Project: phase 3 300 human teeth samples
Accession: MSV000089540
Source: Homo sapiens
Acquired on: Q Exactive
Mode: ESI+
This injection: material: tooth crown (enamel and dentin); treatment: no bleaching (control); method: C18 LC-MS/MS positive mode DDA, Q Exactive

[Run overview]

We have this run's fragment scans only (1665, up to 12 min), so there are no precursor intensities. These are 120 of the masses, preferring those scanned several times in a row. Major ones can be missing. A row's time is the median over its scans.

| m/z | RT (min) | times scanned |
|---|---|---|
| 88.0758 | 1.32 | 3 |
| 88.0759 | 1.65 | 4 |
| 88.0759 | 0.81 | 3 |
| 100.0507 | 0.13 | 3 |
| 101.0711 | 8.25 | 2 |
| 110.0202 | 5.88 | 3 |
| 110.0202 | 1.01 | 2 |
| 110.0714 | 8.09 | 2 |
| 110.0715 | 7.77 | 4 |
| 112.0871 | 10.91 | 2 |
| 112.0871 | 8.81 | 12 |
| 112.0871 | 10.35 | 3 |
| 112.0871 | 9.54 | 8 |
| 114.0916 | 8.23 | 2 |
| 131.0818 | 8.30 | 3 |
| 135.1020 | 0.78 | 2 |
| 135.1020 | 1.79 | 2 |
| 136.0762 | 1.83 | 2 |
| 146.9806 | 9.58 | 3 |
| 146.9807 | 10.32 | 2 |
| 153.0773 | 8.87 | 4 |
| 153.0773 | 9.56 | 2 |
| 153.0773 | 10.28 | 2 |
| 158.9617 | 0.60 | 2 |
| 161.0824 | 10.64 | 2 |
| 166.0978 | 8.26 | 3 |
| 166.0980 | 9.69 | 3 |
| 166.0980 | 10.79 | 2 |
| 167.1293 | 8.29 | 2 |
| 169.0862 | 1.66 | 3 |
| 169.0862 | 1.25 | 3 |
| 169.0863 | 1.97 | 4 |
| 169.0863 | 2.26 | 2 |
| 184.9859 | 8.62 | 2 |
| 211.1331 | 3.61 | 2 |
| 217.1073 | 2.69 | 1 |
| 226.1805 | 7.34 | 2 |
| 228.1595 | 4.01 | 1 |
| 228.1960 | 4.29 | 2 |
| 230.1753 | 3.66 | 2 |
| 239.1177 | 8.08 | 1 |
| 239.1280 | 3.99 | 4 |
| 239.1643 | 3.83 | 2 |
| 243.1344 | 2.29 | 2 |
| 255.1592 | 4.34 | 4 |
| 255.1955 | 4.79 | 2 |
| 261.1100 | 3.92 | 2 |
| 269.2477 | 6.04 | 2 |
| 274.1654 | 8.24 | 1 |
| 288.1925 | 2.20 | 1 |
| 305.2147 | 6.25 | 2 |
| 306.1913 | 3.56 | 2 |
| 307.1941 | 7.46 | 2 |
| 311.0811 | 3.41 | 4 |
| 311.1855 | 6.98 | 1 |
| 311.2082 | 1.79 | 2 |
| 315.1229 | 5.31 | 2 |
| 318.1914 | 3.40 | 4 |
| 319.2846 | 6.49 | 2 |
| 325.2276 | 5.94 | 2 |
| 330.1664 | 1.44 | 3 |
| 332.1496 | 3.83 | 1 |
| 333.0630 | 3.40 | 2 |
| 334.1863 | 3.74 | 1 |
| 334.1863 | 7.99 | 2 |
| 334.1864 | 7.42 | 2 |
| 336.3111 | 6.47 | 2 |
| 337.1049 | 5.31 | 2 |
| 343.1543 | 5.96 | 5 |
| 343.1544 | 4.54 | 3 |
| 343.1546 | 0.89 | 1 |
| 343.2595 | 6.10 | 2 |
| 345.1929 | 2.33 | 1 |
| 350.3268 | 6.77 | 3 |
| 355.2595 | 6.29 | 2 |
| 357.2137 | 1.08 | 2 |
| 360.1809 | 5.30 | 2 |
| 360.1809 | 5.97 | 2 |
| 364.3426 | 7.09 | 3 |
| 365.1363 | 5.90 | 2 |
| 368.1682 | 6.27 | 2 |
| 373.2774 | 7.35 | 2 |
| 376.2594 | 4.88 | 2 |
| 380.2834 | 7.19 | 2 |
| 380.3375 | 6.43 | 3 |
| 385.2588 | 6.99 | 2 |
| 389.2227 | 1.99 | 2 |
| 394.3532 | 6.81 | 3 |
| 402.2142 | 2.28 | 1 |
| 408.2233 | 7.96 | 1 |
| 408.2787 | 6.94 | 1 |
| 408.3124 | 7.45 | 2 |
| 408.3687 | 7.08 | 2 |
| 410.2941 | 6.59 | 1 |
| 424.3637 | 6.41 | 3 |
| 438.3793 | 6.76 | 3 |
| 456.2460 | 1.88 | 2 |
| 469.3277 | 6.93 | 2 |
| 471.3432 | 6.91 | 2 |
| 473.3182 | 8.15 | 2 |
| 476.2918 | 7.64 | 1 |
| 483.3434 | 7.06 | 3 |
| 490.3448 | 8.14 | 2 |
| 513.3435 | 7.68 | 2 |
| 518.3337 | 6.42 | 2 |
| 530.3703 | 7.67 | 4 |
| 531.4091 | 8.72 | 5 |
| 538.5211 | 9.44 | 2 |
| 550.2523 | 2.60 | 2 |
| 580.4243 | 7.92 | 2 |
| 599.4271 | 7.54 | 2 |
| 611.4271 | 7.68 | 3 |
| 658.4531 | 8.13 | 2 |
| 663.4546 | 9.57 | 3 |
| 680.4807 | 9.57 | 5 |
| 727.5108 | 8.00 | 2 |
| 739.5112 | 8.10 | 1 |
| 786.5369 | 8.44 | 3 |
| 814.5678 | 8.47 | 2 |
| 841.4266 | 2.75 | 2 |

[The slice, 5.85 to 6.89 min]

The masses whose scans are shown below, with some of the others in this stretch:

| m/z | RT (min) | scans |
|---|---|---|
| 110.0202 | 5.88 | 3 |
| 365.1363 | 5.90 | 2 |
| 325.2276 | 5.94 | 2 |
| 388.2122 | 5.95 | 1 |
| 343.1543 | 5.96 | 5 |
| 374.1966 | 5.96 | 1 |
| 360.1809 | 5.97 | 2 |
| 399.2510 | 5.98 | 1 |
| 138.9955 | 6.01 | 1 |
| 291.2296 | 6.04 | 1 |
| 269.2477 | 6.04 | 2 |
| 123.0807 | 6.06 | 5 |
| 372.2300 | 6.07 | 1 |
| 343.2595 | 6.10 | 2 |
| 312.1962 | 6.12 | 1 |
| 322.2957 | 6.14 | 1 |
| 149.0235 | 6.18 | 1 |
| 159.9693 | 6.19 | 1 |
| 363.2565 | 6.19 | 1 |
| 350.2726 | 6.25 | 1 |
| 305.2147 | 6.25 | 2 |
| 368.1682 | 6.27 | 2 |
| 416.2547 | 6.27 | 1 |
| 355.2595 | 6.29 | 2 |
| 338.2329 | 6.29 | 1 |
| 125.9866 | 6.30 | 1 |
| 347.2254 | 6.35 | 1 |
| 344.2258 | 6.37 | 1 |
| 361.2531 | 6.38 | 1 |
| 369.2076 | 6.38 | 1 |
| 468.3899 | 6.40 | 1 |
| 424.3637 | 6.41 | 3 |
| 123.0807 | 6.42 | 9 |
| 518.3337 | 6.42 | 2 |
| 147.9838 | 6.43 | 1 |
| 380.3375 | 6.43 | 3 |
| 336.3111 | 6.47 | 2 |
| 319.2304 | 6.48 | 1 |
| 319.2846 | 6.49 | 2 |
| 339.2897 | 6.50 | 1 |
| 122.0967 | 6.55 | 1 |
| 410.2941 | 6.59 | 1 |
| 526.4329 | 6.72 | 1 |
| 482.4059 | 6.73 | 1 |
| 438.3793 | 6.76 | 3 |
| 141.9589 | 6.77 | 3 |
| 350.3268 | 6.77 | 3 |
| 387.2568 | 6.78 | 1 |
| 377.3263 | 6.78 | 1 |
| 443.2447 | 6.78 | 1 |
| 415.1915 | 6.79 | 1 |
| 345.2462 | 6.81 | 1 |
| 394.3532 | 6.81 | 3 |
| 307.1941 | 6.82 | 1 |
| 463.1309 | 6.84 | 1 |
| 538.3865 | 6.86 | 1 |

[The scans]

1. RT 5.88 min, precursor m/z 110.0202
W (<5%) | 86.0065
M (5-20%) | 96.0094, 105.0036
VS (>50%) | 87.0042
Likely inorganic or metal-containing ion.

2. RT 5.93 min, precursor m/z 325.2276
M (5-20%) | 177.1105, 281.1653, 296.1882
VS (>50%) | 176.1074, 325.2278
Ion formula C21H29N2O+; adduct and structure open. Likely class: Benzene and substituted derivatives.
Peak assignments: 325.2278 C21H29N2O+ precursor; 296.1882 C19H24N2O+•; 281.1653 C18H21N2O+ (C3H8 lost); 176.1074 C11H14NO+ (C10H15N lost)

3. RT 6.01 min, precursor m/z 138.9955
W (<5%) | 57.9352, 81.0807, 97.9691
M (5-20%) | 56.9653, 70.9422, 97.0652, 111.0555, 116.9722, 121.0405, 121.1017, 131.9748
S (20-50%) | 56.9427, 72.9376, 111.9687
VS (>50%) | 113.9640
Likely inorganic or metal-containing ion.

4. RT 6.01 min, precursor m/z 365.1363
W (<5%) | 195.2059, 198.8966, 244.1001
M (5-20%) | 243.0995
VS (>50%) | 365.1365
Ion formula C20H22NaO5+; adduct and structure open.
Peak assignments: 365.1365 C20H22NaO5+ precursor; 243.0995 C13H16NaO3+ (C7H6O2 lost)

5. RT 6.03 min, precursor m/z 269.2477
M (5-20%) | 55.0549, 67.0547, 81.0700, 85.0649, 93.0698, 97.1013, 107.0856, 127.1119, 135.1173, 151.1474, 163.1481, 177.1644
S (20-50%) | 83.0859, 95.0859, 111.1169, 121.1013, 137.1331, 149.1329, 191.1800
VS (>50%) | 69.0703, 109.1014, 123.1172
Ion C17H33O2+, likely [M+H]+ of C17H32O2; structure open.
Peak assignments: 191.1800 C14H23+; 137.1331 C10H17+ (C7H16O2 lost); 135.1173 C10H15+; 127.1119 C8H15O+ (C9H18O lost); 123.1172 C9H15+ (C8H18O2 lost); 121.1013 C9H13+; 111.1169 C8H15+ (C9H18O2 lost); 109.1014 C8H13+ (C9H20O2 lost); 107.0856 C8H11+; 97.1013 C7H13+ (C10H20O2 lost); 95.0859 C7H11+ (C10H22O2 lost); 93.0698 C7H9+; 85.0649 C5H9O+ (C12H24O lost); 83.0859 C6H11+ (C11H22O2 lost); 81.0700 C6H9+ (C11H24O2 lost); 69.0703 C5H9+; 67.0547 C5H7+; 55.0549 C4H7+
Structure candidates for C17H32O2 [M+H]+, most likely first: CC(O)CC1C(C)(O)CCC2C(C)(C)CCCC21C: 0.16; other: 0.84

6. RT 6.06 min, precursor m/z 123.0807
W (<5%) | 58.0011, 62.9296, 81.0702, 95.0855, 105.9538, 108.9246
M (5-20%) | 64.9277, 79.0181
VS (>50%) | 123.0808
Ion formula C8H11O+; adduct and structure open. Possibly formed in the source.
Peak assignments: 123.0808 C8H11O+ precursor; 95.0855 C7H11+ (CO lost); 81.0702 C6H9+ (C2H2O lost); 79.0181 C5H3O+ (C3H8 lost)

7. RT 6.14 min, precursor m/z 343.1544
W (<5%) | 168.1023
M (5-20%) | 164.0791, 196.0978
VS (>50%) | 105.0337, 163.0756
Likely Di(propylene glycol) dibenzoate, CC(COCC(C)OC(=O)c1ccccc1)OC(=O)c1ccccc1 or a close isomer (C20H22O5, [M+H]+). Likely class: Benzene and substituted derivatives.
Peak assignments: 163.0756 C10H11O2+ (C10H12O3 lost); 105.0337 C7H5O+
Structure candidates for C20H22O5 [M+H]+, most likely first: Di(propylene glycol) dibenzoate, CC(COCC(C)OC(=O)c1ccccc1)OC(=O)c1ccccc1: 0.47; 2-(2-benzoyloxypropoxy)propyl benzoate, CC(COC(=O)c1ccccc1)OCC(C)OC(=O)c1ccccc1: 0.16; 3-(3-benzoyloxypropoxy)propyl benzoate, O=C(OCCCOCCCOC(=O)c1ccccc1)c1ccccc1: 0.05; 2-(1-benzoyloxypropan-2-yloxy)propyl benzoate, CC(COC(=O)c1ccccc1)OC(C)COC(=O)c1ccccc1: 0.05; other: 0.27

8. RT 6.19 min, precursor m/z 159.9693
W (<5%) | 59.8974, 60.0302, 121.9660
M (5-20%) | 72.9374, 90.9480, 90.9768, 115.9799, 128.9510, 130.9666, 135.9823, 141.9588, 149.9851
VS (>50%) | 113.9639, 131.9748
Likely inorganic or metal-containing ion.

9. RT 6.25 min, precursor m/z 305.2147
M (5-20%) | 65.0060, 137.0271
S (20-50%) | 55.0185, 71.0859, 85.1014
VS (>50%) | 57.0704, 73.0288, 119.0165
Ion C16H33O3S+, likely [M+H]+ of C16H32O3S; structure open.
Peak assignments: 137.0271 C4H9O3S+ (C12H24 lost); 119.0165 C4H7O2S+ (C12H26O lost); 85.1014 C6H13+; 73.0288 C3H5O2+; 71.0859 C5H11+; 65.0060 CH5OS+; 57.0704 C4H9+; 55.0185 C3H3O+
Structure candidates for C16H32O3S [M+H]+, most likely first: CCCCCCCCCCCCOC(=O)CC[S+](C)[O-] (in silico): 0.16; other: 0.84

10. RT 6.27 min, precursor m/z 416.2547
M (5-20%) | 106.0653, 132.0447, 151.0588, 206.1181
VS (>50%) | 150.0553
Ion C23H34N3O4+, likely [M+NH4]+ of C23H30N2O4; structure open. Likely class: Benzene and substituted derivatives.
Peak assignments: 206.1181 C12H16NO2+; 150.0553 C8H8NO2+; 132.0447 C8H6NO+; 106.0653 C7H8N+
Structure candidates for C23H30N2O4 [M+NH4]+, most likely first: CC(C)COC(=O)Nc1ccc(Cc2ccc(NC(=O)OCC(C)C)cc2)cc1: 0.10; CC(C)(C)OC(=O)Nc1ccc(Cc2ccc(NC(=O)OC(C)(C)C)cc2)cc1: 0.09; CCC(C)OC(=O)Nc1ccc(Cc2ccc(NC(=O)OC(C)CC)cc2)cc1: 0.06; CCCCOC(=O)Nc1ccc(Cc2ccc(NC(=O)OCCCC)cc2)cc1: 0.05; CC(C)(C)OC(=O)c1cc(Cc2ccc(N)c(C(=O)OC(C)(C)C)c2)ccc1N: 0.03; other: 0.67

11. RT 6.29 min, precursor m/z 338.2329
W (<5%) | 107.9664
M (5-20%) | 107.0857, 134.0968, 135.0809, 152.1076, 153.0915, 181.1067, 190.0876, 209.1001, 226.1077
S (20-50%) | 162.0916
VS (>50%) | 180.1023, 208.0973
Ion formula C19H32NO4+; adduct and structure open.
Peak assignments: 226.1077 C11H16NO4+ (C8H16 lost); 208.0973 C11H14NO3+ (C8H18O lost); 180.1023 C10H14NO2+ (C9H18O2 lost); 162.0916 C10H12NO+ (C9H20O3 lost); 153.0915 C9H13O2+ (C10H19NO2 lost); 152.1076 C9H14NO+ (C10H18O3 lost); 135.0809 C9H11O+; 134.0968 C9H12N+; 107.0857 C8H11+

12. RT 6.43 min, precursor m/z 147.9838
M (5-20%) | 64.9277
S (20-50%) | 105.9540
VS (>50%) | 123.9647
Likely inorganic or metal-containing ion.

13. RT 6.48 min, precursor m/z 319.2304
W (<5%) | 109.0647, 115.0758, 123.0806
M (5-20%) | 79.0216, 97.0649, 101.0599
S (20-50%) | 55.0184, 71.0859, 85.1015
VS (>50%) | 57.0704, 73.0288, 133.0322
Tentative composition C17H35O3S+.
Peak assignments: 133.0322 C5H9O2S+ (C12H26O lost); 123.0806 C8H11O+; 115.0758 C6H11O2+; 109.0647 C7H9O+; 101.0599 C5H9O2+; 97.0649 C6H9O+; 85.1015 C6H13+; 79.0216 C2H7OS+; 73.0288 C3H5O2+; 71.0859 C5H11+; 57.0704 C4H9+; 55.0184 C3H3O+
Structure candidates for C17H34O3S [M+H]+, most likely first: dodecyl 3-(2-hydroxyethylsulfanyl)propanoate, CCCCCCCCCCCCOC(=O)CCSCCO: 0.23; other: 0.77

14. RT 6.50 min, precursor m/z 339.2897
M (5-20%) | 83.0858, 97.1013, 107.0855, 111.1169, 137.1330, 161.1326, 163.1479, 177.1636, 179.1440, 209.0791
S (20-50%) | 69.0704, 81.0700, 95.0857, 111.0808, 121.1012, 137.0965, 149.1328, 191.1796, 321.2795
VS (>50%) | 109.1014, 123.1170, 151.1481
Ion formula C21H39O3+; adduct and structure open.
Peak assignments: 321.2795 C21H37O2+ (H2O lost); 191.1796 C14H23+ (C7H16O3 lost); 179.1440 C12H19O+ (C9H20O2 lost); 177.1636 C13H21+ (C8H18O3 lost); 163.1479 C12H19+ (C9H20O3 lost); 161.1326 C12H17+; 151.1481 C11H19+ (C10H20O3 lost); 149.1328 C11H17+ (C10H22O3 lost); 137.1330 C10H17+; 137.0965 C9H13O+; 123.1170 C9H15+; 121.1012 C9H13+; 111.1169 C8H15+; 111.0808 C7H11O+; 109.1014 C8H13+; 107.0855 C8H11+; 97.1013 C7H13+; 95.0857 C7H11+; 83.0858 C6H11+; 81.0700 C6H9+; 69.0704 C5H9+

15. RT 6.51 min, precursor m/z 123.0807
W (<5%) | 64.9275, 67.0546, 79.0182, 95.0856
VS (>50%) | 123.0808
Ion formula C8H11O+; adduct and structure open. Possibly formed in the source.
Peak assignments: 123.0808 C8H11O+ precursor; 95.0856 C7H11+ (CO lost); 79.0182 C5H3O+ (C3H8 lost); 67.0546 C5H7+ (C3H4O lost)

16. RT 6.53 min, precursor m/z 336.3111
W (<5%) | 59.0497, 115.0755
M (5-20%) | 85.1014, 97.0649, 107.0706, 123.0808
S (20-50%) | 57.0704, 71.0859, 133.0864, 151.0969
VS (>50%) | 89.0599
Likely Triethylene Glycol Monododecyl Ether, CCCCCCCCCCCCOCCOCCOCCO or a close isomer (C18H38O4, [M+NH4]+). Likely class: Organooxygen compounds.
Peak assignments: 151.0969 C6H15O4+ (C12H27N lost); 123.0808 C8H11O+; 115.0755 C6H11O2+; 107.0706 C4H11O3+; 97.0649 C6H9O+; 85.1014 C6H13+; 71.0859 C5H11+; 59.0497 C3H7O+; 57.0704 C4H9+

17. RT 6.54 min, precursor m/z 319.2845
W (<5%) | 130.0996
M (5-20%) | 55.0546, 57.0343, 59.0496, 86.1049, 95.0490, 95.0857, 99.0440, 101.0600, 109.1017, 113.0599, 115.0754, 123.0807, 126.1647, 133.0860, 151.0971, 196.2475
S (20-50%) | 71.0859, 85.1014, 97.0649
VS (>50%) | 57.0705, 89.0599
Appears at about the same time as scan 16, and the two masses fit one molecule, C18H38O4, as [M+NH4]+ there and [M+H]+ here. So this ion is probably C18H39O4+.
Peak assignments: 151.0971 C6H15O4+ (C12H24 lost); 123.0807 C8H11O+; 115.0754 C6H11O2+; 113.0599 C6H9O2+; 109.1017 C8H13+; 101.0600 C5H9O2+; 99.0440 C5H7O2+; 97.0649 C6H9O+; 95.0857 C7H11+; 95.0490 C6H7O+; 85.1014 C6H13+; 71.0859 C5H11+; 59.0496 C3H7O+; 57.0705 C4H9+; 57.0343 C3H5O+; 55.0546 C4H7+
Structure candidates for C18H38O4 [M+H]+, most likely first: Triethylene Glycol Monododecyl Ether, CCCCCCCCCCCCOCCOCCOCCO: 0.21; other: 0.79

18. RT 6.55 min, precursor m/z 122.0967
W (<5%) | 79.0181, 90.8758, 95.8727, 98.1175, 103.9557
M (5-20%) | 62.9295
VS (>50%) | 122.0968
Tentative composition C8H12N+. Possibly formed in the source.

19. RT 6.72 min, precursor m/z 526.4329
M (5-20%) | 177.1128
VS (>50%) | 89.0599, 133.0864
Ion C27H60NO8+, likely [M+NH4]+ of C27H56O8; structure open. Likely class: Organooxygen compounds.
Structure candidates for C27H56O8 [M+NH4]+, most likely first: CCCCCCCCCCCCCOCCOCCOCCOCCOCCOCCOCCO: 0.19; CCCCCCCCCCCC(C)OCCOCCOCCOCCOCCOCCOCCO (in silico): 0.10; other: 0.71

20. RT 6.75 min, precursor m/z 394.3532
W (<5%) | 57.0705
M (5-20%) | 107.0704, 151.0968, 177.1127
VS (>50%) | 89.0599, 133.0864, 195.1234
Ion C21H48NO5+, likely [M+NH4]+ of C21H44O5; structure open. Likely class: Organooxygen compounds.
Peak assignments: 195.1234 C8H19O5+ (C13H29N lost); 151.0968 C6H15O4+; 107.0704 C4H11O3+; 57.0705 C4H9+
Structure candidates for C21H44O5 [M+NH4]+, most likely first: 2-[2-[2-(2-tridecoxyethoxy)ethoxy]ethoxy]ethanol, CCCCCCCCCCCCCOCCOCCOCCOCCO: 0.13; 2-[2-[2-(2-tridecan-7-yloxyethoxy)ethoxy]ethoxy]ethanol, CCCCCCC(CCCCCC)OCCOCCOCCOCCO: 0.06; CCCCCCCCCCCC(C)OCCOCCOCCOCCO (in silico): 0.04; other: 0.77

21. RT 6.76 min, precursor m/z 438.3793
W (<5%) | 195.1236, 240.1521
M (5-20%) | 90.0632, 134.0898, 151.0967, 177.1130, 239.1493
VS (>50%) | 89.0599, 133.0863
Ion C23H52NO6+, likely [M+NH4]+ of C23H48O6; structure open. Likely class: Organooxygen compounds.
Peak assignments: 239.1493 C10H23O6+ (C13H29N lost); 195.1236 C8H19O5+; 151.0967 C6H15O4+
Structure candidates for C23H48O6 [M+NH4]+, most likely first: 2-[2-[2-[2-(2-tridecoxyethoxy)ethoxy]ethoxy]ethoxy]ethanol, CCCCCCCCCCCCCOCCOCCOCCOCCOCCO: 0.13; CCCCCCCCCCCC(C)OCCOCCOCCOCCOCCO (in silico): 0.08; CCCCCCCC(CCCCC)OCCOCCOCCOCCOCCO: 0.03; other: 0.76

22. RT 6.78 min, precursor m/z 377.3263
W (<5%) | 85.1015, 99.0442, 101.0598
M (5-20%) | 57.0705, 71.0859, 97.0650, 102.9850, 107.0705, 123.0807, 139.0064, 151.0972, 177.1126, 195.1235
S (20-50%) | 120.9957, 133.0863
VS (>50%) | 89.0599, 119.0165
Comes out with scan 20, and together they fit one molecule, C21H44O5, as [M+NH4]+ there and [M+H]+ here. Tentatively 2-[2-[2-(2-tridecoxyethoxy)ethoxy]ethoxy]ethanol, CCCCCCCCCCCCCOCCOCCOCCOCCO or a related isomer (C21H44O5, [M+H]+). Likely class: Organooxygen compounds.
Peak assignments: 195.1235 C8H19O5+ (C13H26 lost); 151.0972 C6H15O4+; 123.0807 C8H11O+; 107.0705 C4H11O3+; 101.0598 C5H9O2+; 99.0442 C5H7O2+; 97.0650 C6H9O+; 85.1015 C6H13+; 71.0859 C5H11+; 57.0705 C4H9+
Structure candidates for C21H44O5 [M+H]+, most likely first: 2-[2-[2-(2-tridecoxyethoxy)ethoxy]ethoxy]ethanol, CCCCCCCCCCCCCOCCOCCOCCOCCO: 0.42; other: 0.58

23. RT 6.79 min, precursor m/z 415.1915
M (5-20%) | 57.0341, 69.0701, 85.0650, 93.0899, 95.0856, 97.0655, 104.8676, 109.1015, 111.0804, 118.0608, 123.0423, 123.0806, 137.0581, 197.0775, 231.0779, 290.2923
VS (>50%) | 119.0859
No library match. Formula: undetermined. Low-mass fragments fit 123.0806 C8H11O+, 119.0859 C9H11+, 111.0804 C7H11O+, 109.1015 C8H13+, 97.0655 C6H9O+, 95.0856 C7H11+, 85.0650 C5H9O+, 69.0701 C5H9+, 57.0341 C3H5O+.

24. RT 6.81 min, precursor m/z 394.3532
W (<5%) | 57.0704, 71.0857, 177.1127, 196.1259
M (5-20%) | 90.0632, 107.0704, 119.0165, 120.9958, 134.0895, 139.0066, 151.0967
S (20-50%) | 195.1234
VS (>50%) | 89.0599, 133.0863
Elutes with scan 22, and together they fit one molecule, C21H44O5, as [M+H]+ there and [M+NH4]+ here. That would make the ion C21H48NO5+.
Peak assignments: 195.1234 C8H19O5+ (C13H29N lost); 151.0967 C6H15O4+; 107.0704 C4H11O3+; 71.0857 C5H11+; 57.0704 C4H9+
Structure candidates for C21H44O5 [M+NH4]+, most likely first: 2-[2-[2-(2-tridecoxyethoxy)ethoxy]ethoxy]ethanol, CCCCCCCCCCCCCOCCOCCOCCOCCO: 0.13; 2-[2-[2-(2-tridecan-7-yloxyethoxy)ethoxy]ethoxy]ethanol, CCCCCCC(CCCCCC)OCCOCCOCCOCCO: 0.06; CCCCCCCCCCCC(C)OCCOCCOCCOCCO (in silico): 0.04; other: 0.77

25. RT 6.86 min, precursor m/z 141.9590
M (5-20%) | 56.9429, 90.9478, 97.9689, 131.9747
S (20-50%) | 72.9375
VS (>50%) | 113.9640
Likely inorganic or metal-containing ion.

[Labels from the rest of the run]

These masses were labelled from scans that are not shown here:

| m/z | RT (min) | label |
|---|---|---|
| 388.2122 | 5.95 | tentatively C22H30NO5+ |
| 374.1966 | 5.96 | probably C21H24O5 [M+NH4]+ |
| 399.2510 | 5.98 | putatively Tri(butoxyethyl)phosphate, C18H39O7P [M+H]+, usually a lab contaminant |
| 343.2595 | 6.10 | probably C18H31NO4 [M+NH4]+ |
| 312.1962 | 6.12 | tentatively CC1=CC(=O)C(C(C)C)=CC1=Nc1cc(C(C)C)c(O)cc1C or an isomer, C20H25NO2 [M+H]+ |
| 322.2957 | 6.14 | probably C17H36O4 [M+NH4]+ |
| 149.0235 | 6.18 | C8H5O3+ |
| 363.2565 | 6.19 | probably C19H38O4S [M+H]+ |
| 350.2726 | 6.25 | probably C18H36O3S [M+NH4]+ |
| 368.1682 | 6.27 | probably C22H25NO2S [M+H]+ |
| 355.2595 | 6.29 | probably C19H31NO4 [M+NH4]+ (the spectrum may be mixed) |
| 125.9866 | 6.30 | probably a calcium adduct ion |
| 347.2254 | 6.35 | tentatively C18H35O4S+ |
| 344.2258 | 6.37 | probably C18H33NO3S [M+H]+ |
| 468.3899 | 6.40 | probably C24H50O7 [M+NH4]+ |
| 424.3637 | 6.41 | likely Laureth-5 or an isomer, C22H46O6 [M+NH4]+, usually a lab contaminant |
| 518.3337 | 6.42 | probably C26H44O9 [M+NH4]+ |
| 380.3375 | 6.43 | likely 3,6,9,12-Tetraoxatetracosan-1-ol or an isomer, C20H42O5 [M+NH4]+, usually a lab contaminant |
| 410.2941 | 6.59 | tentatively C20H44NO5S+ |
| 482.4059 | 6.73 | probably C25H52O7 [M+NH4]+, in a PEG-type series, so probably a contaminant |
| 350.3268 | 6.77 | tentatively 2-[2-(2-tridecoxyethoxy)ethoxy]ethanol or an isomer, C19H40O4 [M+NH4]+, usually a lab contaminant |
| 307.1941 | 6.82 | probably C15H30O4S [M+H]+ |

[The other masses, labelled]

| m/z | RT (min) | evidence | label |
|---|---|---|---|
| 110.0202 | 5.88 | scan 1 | probably an inorganic or metal-containing ion |
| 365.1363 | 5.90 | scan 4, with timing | probably [M+Na]+ of the molecule that gives 343.1543 (likely Di(propylene glycol) dibenzoate or an isomer), usually a lab contaminant |
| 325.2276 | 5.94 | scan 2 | C21H29N2O+ |
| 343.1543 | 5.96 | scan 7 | likely Di(propylene glycol) dibenzoate or an isomer, C20H22O5 [M+H]+, usually a lab contaminant |
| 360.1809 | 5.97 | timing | probably [M+NH4]+ of the molecule that gives 343.1543 (likely Di(propylene glycol) dibenzoate or an isomer), usually a lab contaminant |
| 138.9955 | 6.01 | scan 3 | probably an inorganic or metal-containing ion |
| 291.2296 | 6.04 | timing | probably [M+Na]+ of the molecule that gives 269.2477 (C17H32O2) |
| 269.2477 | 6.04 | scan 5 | probably C17H32O2 [M+H]+ |
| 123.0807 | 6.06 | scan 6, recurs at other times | C8H11O+ (perhaps background, or a peak's tail) |
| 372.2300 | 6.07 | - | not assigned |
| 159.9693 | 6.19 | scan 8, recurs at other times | probably an inorganic or metal-containing ion (perhaps background, or a peak's tail) |
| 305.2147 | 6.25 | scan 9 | probably C16H32O3S [M+H]+ |
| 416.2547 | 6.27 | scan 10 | probably C23H30N2O4 [M+NH4]+ |
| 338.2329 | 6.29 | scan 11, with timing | probably [M+H]+ of the molecule that gives 355.2595 (C19H31NO4) |
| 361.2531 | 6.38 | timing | probably [M+NH4]+ of the molecule that gives 344.2258 (C18H33NO3S) |
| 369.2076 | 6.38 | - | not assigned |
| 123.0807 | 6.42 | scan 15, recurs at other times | C8H11O+ (perhaps background, or a peak's tail) |
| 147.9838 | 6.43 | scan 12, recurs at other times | probably an inorganic or metal-containing ion (perhaps background, or a peak's tail) |
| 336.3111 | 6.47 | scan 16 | likely Triethylene Glycol Monododecyl Ether or an isomer, C18H38O4 [M+NH4]+, usually a lab contaminant |
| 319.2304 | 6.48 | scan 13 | tentatively C17H35O3S+ |
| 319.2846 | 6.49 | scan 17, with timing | probably [M+H]+ of the molecule that gives 336.3111 (likely Triethylene Glycol Monododecyl Ether or an isomer), usually a lab contaminant |
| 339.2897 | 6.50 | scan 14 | C21H39O3+ |
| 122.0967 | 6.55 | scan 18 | tentatively C8H12N+ |
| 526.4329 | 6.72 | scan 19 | probably C27H56O8 [M+NH4]+, in a PEG-type series, so probably a contaminant |
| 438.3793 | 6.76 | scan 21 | probably C23H48O6 [M+NH4]+, in a PEG-type series, so probably a contaminant |
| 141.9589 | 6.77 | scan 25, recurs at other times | probably an inorganic or metal-containing ion (perhaps background, or a peak's tail) |
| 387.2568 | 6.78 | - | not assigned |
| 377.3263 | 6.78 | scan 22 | tentatively 2-[2-[2-(2-tridecoxyethoxy)ethoxy]ethoxy]ethanol or an isomer, C21H44O5 [M+H]+, usually a lab contaminant |
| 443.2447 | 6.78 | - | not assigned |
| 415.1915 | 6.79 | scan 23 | not assigned |
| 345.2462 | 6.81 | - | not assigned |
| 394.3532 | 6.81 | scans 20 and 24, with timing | probably [M+NH4]+ of the molecule that gives 377.3263 (C21H44O5), usually a lab contaminant |
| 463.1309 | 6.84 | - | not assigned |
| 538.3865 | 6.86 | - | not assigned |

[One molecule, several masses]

- At 5.96 min, 3 masses probably come from one molecule, likely Di(propylene glycol) dibenzoate or an isomer (C20H22O5), usually a lab contaminant: 343.1543 [M+H]+, 365.1363 [M+Na]+ and 360.1809 [M+NH4]+.
- At 6.04 min, 2 masses probably come from one molecule, C17H32O2: 269.2477 [M+H]+ and 291.2296 [M+Na]+.
- At 6.29 min, 2 masses probably come from one molecule, C19H31NO4: 355.2595 [M+NH4]+ and 338.2329 [M+H]+.
- At 6.37 min, 2 masses probably come from one molecule, C18H33NO3S: 344.2258 [M+H]+ and 361.2531 [M+NH4]+.
- At 6.47 min, 2 masses probably come from one molecule, likely Triethylene Glycol Monododecyl Ether or an isomer (C18H38O4), usually a lab contaminant: 336.3111 [M+NH4]+ and 319.2846 [M+H]+.
- At 6.78 min, 2 masses probably come from one molecule, tentatively 2-[2-[2-(2-tridecoxyethoxy)ethoxy]ethoxy]ethanol or an isomer (C21H44O5), usually a lab contaminant: 377.3263 [M+H]+ and 394.3532 [M+NH4]+.